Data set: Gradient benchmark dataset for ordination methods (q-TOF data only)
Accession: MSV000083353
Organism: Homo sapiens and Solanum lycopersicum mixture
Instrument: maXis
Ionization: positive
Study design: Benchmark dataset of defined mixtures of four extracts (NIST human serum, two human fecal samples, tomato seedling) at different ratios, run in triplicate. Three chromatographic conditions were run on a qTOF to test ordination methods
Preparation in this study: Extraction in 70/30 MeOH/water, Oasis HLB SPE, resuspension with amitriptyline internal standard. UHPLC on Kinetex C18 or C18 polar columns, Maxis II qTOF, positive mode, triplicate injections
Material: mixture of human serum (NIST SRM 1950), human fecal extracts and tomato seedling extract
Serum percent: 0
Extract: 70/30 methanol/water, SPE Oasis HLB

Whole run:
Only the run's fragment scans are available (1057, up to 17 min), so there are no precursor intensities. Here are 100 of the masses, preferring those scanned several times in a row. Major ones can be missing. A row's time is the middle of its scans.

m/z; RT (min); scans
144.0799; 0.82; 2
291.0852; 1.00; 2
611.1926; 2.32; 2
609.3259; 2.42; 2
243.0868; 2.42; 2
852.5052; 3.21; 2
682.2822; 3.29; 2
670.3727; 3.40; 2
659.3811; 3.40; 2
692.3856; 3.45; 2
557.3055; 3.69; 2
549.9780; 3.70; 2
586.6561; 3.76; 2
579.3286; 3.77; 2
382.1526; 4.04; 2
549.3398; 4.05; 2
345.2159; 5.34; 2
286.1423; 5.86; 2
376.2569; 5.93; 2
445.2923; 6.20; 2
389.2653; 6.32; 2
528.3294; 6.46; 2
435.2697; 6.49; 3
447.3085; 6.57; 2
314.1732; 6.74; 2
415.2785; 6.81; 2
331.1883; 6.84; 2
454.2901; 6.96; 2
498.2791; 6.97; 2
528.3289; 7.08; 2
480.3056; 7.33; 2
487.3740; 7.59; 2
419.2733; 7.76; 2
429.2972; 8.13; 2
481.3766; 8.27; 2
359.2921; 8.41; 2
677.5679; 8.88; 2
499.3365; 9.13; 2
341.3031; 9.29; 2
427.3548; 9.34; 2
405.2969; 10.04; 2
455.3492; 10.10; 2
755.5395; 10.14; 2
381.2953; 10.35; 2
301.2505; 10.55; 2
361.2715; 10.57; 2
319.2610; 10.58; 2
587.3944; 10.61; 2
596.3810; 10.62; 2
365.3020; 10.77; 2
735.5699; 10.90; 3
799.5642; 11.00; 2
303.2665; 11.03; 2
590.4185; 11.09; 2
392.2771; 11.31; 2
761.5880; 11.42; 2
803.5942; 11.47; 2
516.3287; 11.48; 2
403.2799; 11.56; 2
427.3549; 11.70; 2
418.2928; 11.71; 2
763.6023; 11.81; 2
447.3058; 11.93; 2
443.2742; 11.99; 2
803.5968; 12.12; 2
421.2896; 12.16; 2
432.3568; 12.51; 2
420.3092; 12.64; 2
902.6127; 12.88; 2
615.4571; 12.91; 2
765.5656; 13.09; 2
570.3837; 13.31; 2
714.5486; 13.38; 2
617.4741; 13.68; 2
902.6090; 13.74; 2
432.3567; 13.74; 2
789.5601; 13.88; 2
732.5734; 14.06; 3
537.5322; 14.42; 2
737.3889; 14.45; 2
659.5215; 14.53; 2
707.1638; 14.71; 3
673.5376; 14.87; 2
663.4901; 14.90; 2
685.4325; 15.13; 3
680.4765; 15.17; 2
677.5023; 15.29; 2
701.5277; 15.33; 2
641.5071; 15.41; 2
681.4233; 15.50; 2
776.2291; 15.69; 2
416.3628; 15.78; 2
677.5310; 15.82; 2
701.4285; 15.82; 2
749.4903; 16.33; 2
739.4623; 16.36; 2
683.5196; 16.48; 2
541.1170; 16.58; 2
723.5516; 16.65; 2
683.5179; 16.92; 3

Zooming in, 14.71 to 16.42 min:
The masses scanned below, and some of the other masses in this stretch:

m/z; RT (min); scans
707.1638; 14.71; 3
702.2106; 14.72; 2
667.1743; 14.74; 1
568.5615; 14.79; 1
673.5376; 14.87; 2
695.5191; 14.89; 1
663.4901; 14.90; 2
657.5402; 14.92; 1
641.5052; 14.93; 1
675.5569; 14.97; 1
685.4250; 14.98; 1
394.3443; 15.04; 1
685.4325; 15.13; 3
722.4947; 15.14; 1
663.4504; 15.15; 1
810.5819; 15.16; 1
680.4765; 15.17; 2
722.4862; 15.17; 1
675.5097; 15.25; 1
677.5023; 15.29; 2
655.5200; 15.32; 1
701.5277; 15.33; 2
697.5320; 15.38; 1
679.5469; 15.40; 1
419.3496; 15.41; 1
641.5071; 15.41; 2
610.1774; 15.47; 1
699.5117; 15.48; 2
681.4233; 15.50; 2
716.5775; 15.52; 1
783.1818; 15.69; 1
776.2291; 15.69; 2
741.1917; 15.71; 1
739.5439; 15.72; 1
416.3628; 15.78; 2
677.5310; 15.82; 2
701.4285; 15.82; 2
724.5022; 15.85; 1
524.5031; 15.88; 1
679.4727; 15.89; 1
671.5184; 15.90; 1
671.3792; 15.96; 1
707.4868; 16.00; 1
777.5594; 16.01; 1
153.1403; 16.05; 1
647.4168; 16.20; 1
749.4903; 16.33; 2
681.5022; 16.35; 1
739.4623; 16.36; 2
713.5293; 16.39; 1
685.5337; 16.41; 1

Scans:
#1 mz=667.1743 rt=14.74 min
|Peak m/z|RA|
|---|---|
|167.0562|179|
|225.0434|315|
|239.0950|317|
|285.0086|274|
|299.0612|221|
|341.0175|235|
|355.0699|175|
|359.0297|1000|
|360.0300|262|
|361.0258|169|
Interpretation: Reads as siloxane background ion. (p = 0.95)

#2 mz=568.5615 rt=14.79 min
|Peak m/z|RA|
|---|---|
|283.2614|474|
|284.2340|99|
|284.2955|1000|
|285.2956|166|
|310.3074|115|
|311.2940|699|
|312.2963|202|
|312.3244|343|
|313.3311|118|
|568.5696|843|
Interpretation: Candidate ion formulas, none certain: C36H74NO3+, score 0.59. Top candidate: [M+H]+ of C36H73NO3. Assuming C36H74NO3+: assigned product ions: 312.3244 C20H42NO+, 311.2940 C20H39O2+, 284.2955 C18H38NO+, 283.2614 C18H35O2+. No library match.

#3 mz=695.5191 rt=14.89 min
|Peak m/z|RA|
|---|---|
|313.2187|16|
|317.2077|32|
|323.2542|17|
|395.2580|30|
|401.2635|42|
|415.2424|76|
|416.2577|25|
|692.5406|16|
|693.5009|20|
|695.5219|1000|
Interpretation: Best ion formula, uncertain: C42H72NaO6+.

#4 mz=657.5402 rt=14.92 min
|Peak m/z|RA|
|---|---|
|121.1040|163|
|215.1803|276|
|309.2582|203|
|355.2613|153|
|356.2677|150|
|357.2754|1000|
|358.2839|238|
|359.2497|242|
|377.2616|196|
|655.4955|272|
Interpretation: Composition C42H73O5+; not identified further. This scan alone may not settle the call.

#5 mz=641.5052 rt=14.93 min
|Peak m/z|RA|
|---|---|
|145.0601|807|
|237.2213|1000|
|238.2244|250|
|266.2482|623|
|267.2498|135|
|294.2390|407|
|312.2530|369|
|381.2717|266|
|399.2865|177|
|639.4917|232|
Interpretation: Likely formula C36H68N2O7 ([M+H]+, ion C36H69N2O7+). (p = 0.97).
Fragment ions: 145.0601: C5H9N2O3+; 237.2213: C16H29O+; 266.2482: C17H32NO+; 312.2530: C18H34NO3+
Chance of each structure for C36H68N2O7 [M+H]+: 21% Topostin D (D640), CCCCCCCCCCCCCC(CC(=O)NCC(=O)NC(CO)C(=O)O)OC(=O)CCCCCCCCCCCC(C)C; 20% CC(C)CCCCCCCCCCCC(=O)OC(CCCCCCCCCCC(C)C)CC(=O)NCC(=O)NC(CO)C(=O)O; 13% NAGlySer 15:0/16:0, CCCCCCCCCCCCCCC(=O)OC(CCCCCCCC)CCCCCCC(=O)NCC(=O)NC(CO)C(=O)O; 46% other

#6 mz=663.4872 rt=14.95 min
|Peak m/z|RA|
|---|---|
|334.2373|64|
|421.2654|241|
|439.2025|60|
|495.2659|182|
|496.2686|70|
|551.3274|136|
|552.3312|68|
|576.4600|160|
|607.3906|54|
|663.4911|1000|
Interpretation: Tentatively Topostin D (D640), CCCCCCCCCCCCCC(CC(=O)NCC(=O)NC(CO)C(=O)O)OC(=O)CCCCCCCCCCCC(C)C or a related isomer (C36H68N2O7, [M+Na]+).

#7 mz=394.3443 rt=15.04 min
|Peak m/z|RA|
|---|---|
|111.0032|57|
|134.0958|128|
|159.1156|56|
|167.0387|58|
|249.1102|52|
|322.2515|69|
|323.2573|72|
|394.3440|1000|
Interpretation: Likely DODPA, CC(C)(C)CC(C)(C)c1ccc(Nc2ccc(C(C)(C)CC(C)(C)C)cc2)cc1 (C28H43N, [M+H]+). (p = 0.75).
Fragment ions: 134.0958: C9H12N+; 159.1156: C12H15+; 322.2515: C23H32N+ (piece *C(C)(C)c1ccc(Nc2ccc(C(C)(C)CC(C)(C)C)cc2)cc1); 394.3440: C28H44N+ precursor
Chance of each structure for C28H43N [M+H]+: 75% DODPA, CC(C)(C)CC(C)(C)c1ccc(Nc2ccc(C(C)(C)CC(C)(C)C)cc2)cc1; 5% CCC(C)CC(C)(C)c1ccc(Nc2ccc(C(C)(C)CC(C)(C)C)cc2)cc1; 3% CCCCCC(C)(C)c1cccc(Nc2cccc(C(C)(C)CCCCC)c2)c1; 17% other

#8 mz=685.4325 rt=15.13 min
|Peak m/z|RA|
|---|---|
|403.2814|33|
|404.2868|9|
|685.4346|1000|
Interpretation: Best ion formula, uncertain: C42H63NaO4P+. This ion alone may not settle the call.

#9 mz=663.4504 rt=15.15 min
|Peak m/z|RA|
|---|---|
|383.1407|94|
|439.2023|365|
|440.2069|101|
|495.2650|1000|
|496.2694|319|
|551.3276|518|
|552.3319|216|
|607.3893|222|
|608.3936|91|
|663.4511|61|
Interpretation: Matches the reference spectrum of Tris(2,4-di-tert-butylphenyl)phosphate. Formula C42H63O4P, ion [M+H]+, structure c1(C(C)(C)C)ccc(OP(=O)(Oc2ccc(C(C)(C)C)cc2C(C)(C)C)Oc2ccc(C(C)(C)C)cc2C(C)(C)C)c(C(C)(C)C)c1.
Fragment ions: 383.1407: C22H24O4P+; 439.2023: C26H32O4P+; 495.2650: C30H40O4P+; 551.3276: C34H48O4P+; 607.3893: C38H56O4P+ loss of C4H8; 663.4511: C42H64O4P+ precursor

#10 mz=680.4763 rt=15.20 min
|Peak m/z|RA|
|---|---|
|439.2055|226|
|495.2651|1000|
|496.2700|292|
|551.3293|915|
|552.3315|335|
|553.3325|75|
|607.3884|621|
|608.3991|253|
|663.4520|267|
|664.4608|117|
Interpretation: Comes out with scan 9, and the two masses fit one molecule, C42H63O4P, as [M+H]+ there and [M+NH4]+ here. Likely Tris(2,4-di-tert-butylphenyl)phosphate, CC(C)(C)c1ccc(OP(=O)(Oc2ccc(C(C)(C)C)cc2C(C)(C)C)Oc2ccc(C(C)(C)C)cc2C(C)(C)C)c(C(C)(C)C)c1 (C42H63O4P, [M+NH4]+). (p = 0.80). Class: Organic phosphoric acids and derivatives.
Fragment ions: 495.2651: C30H40O4P+; 551.3293: C34H48O4P+; 607.3884: C38H56O4P+ loss of C4H11N; 608.3991: C38H57O4P+•; 663.4520: C42H64O4P+ loss of NH3; 664.4608: C42H65O4P+•
Chance of each structure for C42H63O4P [M+NH4]+: 80% Tris(2,4-di-tert-butylphenyl)phosphate, CC(C)(C)c1ccc(OP(=O)(Oc2ccc(C(C)(C)C)cc2C(C)(C)C)Oc2ccc(C(C)(C)C)cc2C(C)(C)C)c(C(C)(C)C)c1; 20% other

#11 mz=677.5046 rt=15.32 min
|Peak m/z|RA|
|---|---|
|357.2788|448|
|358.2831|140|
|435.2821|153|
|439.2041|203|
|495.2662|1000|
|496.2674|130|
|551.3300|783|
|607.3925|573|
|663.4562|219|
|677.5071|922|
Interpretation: Composition C37H70N2NaO7+; not identified further. This ion alone may not settle the call. Some main peaks are unassigned, so the spectrum may be mixed.

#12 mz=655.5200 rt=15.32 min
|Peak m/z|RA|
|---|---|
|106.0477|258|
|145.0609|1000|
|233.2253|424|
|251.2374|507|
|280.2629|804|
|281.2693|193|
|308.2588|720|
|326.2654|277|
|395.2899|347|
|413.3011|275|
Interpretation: Tentatively CC(C)CCCCCCCCCCCC(=O)OC(CCCCCCCCCCCC(C)C)CC(=O)NCC(=O)NC(CO)C(=O)O or a related isomer (C37H70N2O7, [M+H]+). (p = 0.52). Class: Carboxylic acids and derivatives.
Fragment ions: 145.0609: C5H9N2O3+; 233.2253: C17H29+; 251.2374: C17H31O+; 280.2629: C18H34NO+; 308.2588: C19H34NO2+; 395.2899: C22H39N2O4+; 413.3011: C22H41N2O5+
Chance of each structure for C37H70N2O7 [M+H]+: 30% CC(C)CCCCCCCCCCCC(=O)OC(CCCCCCCCCCCC(C)C)CC(=O)NCC(=O)NC(CO)C(=O)O; 5% NAGlySer 15:0/17:0, CCCCCCCCCCCCCCC(=O)OC(CCCCCCCC)CCCCCCCC(=O)NCC(=O)NC(CO)C(=O)O; 65% other

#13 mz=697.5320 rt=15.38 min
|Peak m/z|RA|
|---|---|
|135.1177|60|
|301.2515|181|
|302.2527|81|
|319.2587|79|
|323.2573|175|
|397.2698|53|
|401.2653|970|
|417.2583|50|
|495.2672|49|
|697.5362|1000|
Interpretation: Likely formula C42H74O6 ([M+Na]+, ion C42H74NaO6+). This ion alone may not settle the call. (p = 0.82).
Fragment ions: 301.2515: C21H33O+; 319.2587: C19H36NaO2+; 323.2573: C20H35O3+; 397.2698: C24H38NaO3+; 401.2653: C23H38NaO4+; 417.2583: C23H38NaO5+; 697.5362: C42H74NaO6+ precursor

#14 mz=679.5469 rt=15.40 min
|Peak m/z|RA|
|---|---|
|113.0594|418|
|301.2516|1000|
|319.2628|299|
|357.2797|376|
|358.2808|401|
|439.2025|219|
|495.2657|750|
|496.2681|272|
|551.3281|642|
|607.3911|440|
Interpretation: Fragments with one fitting formula: 113.0594 C6H9O2+. Formula: undetermined. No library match.

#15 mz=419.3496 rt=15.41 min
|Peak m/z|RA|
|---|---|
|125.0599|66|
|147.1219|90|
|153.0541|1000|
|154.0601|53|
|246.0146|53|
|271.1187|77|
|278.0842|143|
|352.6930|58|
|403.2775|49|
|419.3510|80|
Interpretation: Best ion formula, uncertain: C27H47O3+. This scan alone may not settle the call. (p = 0.71).
Fragment ions: 125.0599: C7H9O2+; 153.0541: C8H9O3+; 419.3510: C27H47O3+ precursor

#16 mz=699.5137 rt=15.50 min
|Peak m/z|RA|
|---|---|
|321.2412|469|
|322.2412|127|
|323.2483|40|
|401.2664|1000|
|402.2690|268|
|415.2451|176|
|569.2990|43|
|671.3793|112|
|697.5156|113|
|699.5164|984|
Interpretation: Best ion formula, uncertain: C41H72NaO7+. This scan alone may not settle the call. (p = 0.77).
Fragment ions: 321.2412: C20H33O3+; 415.2451: C23H36NaO5+; 699.5164: C41H72NaO7+ precursor

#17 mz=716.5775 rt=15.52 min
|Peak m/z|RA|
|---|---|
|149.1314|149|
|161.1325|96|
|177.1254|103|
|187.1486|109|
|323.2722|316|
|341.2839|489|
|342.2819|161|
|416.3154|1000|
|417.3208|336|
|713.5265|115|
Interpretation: Likely formula C44H77NO6 ([M+H]+, ion C44H78NO6+). (p = 0.77).
Fragment ions: 149.1314: C11H17+; 161.1325: C12H17+; 187.1486: C14H19+; 323.2722: C24H35+; 341.2839: C24H37O+; 416.3154: C26H42NO3+
Chance of each structure for C44H77NO6 [M+H]+: 17% CCCCCCC(O)CCCCCCCCCCC(=O)OC1CCC2(C)C(CCC3C2CCC2(C)C(C(C)CCC(=O)NCC(=O)O)CCC32)C1 (in silico); 83% other

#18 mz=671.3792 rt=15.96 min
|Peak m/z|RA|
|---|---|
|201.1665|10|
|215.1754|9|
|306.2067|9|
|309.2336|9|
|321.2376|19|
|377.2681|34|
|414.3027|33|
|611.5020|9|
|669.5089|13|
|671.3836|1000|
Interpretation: Formula: undetermined. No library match.

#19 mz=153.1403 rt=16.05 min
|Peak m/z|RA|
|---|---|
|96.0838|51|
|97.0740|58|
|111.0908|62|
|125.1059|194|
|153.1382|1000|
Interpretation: Composition C9H17N2+; not identified further.

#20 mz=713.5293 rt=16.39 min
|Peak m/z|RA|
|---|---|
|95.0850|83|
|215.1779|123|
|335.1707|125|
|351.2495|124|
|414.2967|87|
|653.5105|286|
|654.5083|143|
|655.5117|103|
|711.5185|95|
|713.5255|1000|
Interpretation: Precursor loses C2H4O2 to 653.5105. Fragments with one fitting formula: 95.0850 C7H11+. Formula: undetermined. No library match.

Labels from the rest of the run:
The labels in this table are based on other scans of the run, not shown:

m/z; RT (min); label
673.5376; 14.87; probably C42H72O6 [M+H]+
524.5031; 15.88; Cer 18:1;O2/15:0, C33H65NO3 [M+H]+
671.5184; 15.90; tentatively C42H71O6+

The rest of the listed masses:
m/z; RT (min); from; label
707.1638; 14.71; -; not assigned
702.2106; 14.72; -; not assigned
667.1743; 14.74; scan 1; probably a siloxane background ion
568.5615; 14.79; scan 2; not assigned
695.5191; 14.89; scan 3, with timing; probably [M+Na]+ of the molecule that gives 673.5376 (C42H72O6)
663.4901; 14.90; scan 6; tentatively Topostin D (D640) or an isomer, C36H68N2O7 [M+Na]+
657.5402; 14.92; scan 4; probably C42H73O5+
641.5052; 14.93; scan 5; probably C36H68N2O7 [M+H]+
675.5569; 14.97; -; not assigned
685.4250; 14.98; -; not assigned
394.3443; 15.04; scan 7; likely DODPA, C28H43N [M+H]+, usually a lab contaminant
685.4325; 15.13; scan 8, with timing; probably [M+Na]+ of the molecule that gives 663.4504 (putatively Tris(2,4-di-tert-butylphenyl)phosphate), usually a lab contaminant
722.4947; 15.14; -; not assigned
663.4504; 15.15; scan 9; putatively Tris(2,4-di-tert-butylphenyl)phosphate, C42H63O4P [M+H]+, usually a lab contaminant
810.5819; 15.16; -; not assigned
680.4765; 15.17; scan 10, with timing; probably [M+NH4]+ of the molecule that gives 663.4504 (putatively Tris(2,4-di-tert-butylphenyl)phosphate), usually a lab contaminant
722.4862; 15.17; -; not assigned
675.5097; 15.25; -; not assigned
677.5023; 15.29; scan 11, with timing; probably [M+Na]+ of the molecule that gives 655.5200 (C37H70N2O7)
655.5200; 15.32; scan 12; tentatively CC(C)CCCCCCCCCCCC(=O)OC(CCCCCCCCCCCC(C)C)CC(=O)NCC(=O)NC(CO)C(=O)O or an isomer, C37H70N2O7 [M+H]+
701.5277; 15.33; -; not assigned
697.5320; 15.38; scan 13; probably C42H74O6 [M+Na]+
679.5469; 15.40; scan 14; not assigned
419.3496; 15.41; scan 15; tentatively C27H47O3+
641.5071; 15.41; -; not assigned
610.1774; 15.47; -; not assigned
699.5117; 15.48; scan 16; tentatively C41H72NaO7+
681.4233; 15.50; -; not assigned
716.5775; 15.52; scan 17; probably C44H77NO6 [M+H]+
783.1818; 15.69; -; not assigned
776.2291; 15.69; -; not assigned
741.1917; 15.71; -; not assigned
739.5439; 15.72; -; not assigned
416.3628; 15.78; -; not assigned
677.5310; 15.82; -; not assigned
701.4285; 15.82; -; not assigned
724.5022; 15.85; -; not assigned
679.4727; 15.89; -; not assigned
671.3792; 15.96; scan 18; not assigned
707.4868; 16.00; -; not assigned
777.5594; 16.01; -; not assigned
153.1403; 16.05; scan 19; probably C9H17N2+
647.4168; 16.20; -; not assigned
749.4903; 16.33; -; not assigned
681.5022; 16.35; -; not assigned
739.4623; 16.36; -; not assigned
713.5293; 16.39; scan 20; not assigned
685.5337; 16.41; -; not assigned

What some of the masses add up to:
- At 14.87 min, 2 masses probably come from one molecule, C42H72O6: 673.5376 [M+H]+ and 695.5191 [M+Na]+.
- At 15.15 min, 3 masses probably come from one molecule, putatively Tris(2,4-di-tert-butylphenyl)phosphate (C42H63O4P), usually a lab contaminant: 663.4504 [M+H]+, 685.4325 [M+Na]+ and 680.4765 [M+NH4]+.
- At 15.32 min, 2 masses probably come from one molecule, tentatively CC(C)CCCCCCCCCCCC(=O)OC(CCCCCCCCCCCC(C)C)CC(=O)NCC(=O)NC(CO)C(=O)O or an isomer (C37H70N2O7): 655.5200 [M+H]+ and 677.5023 [M+Na]+.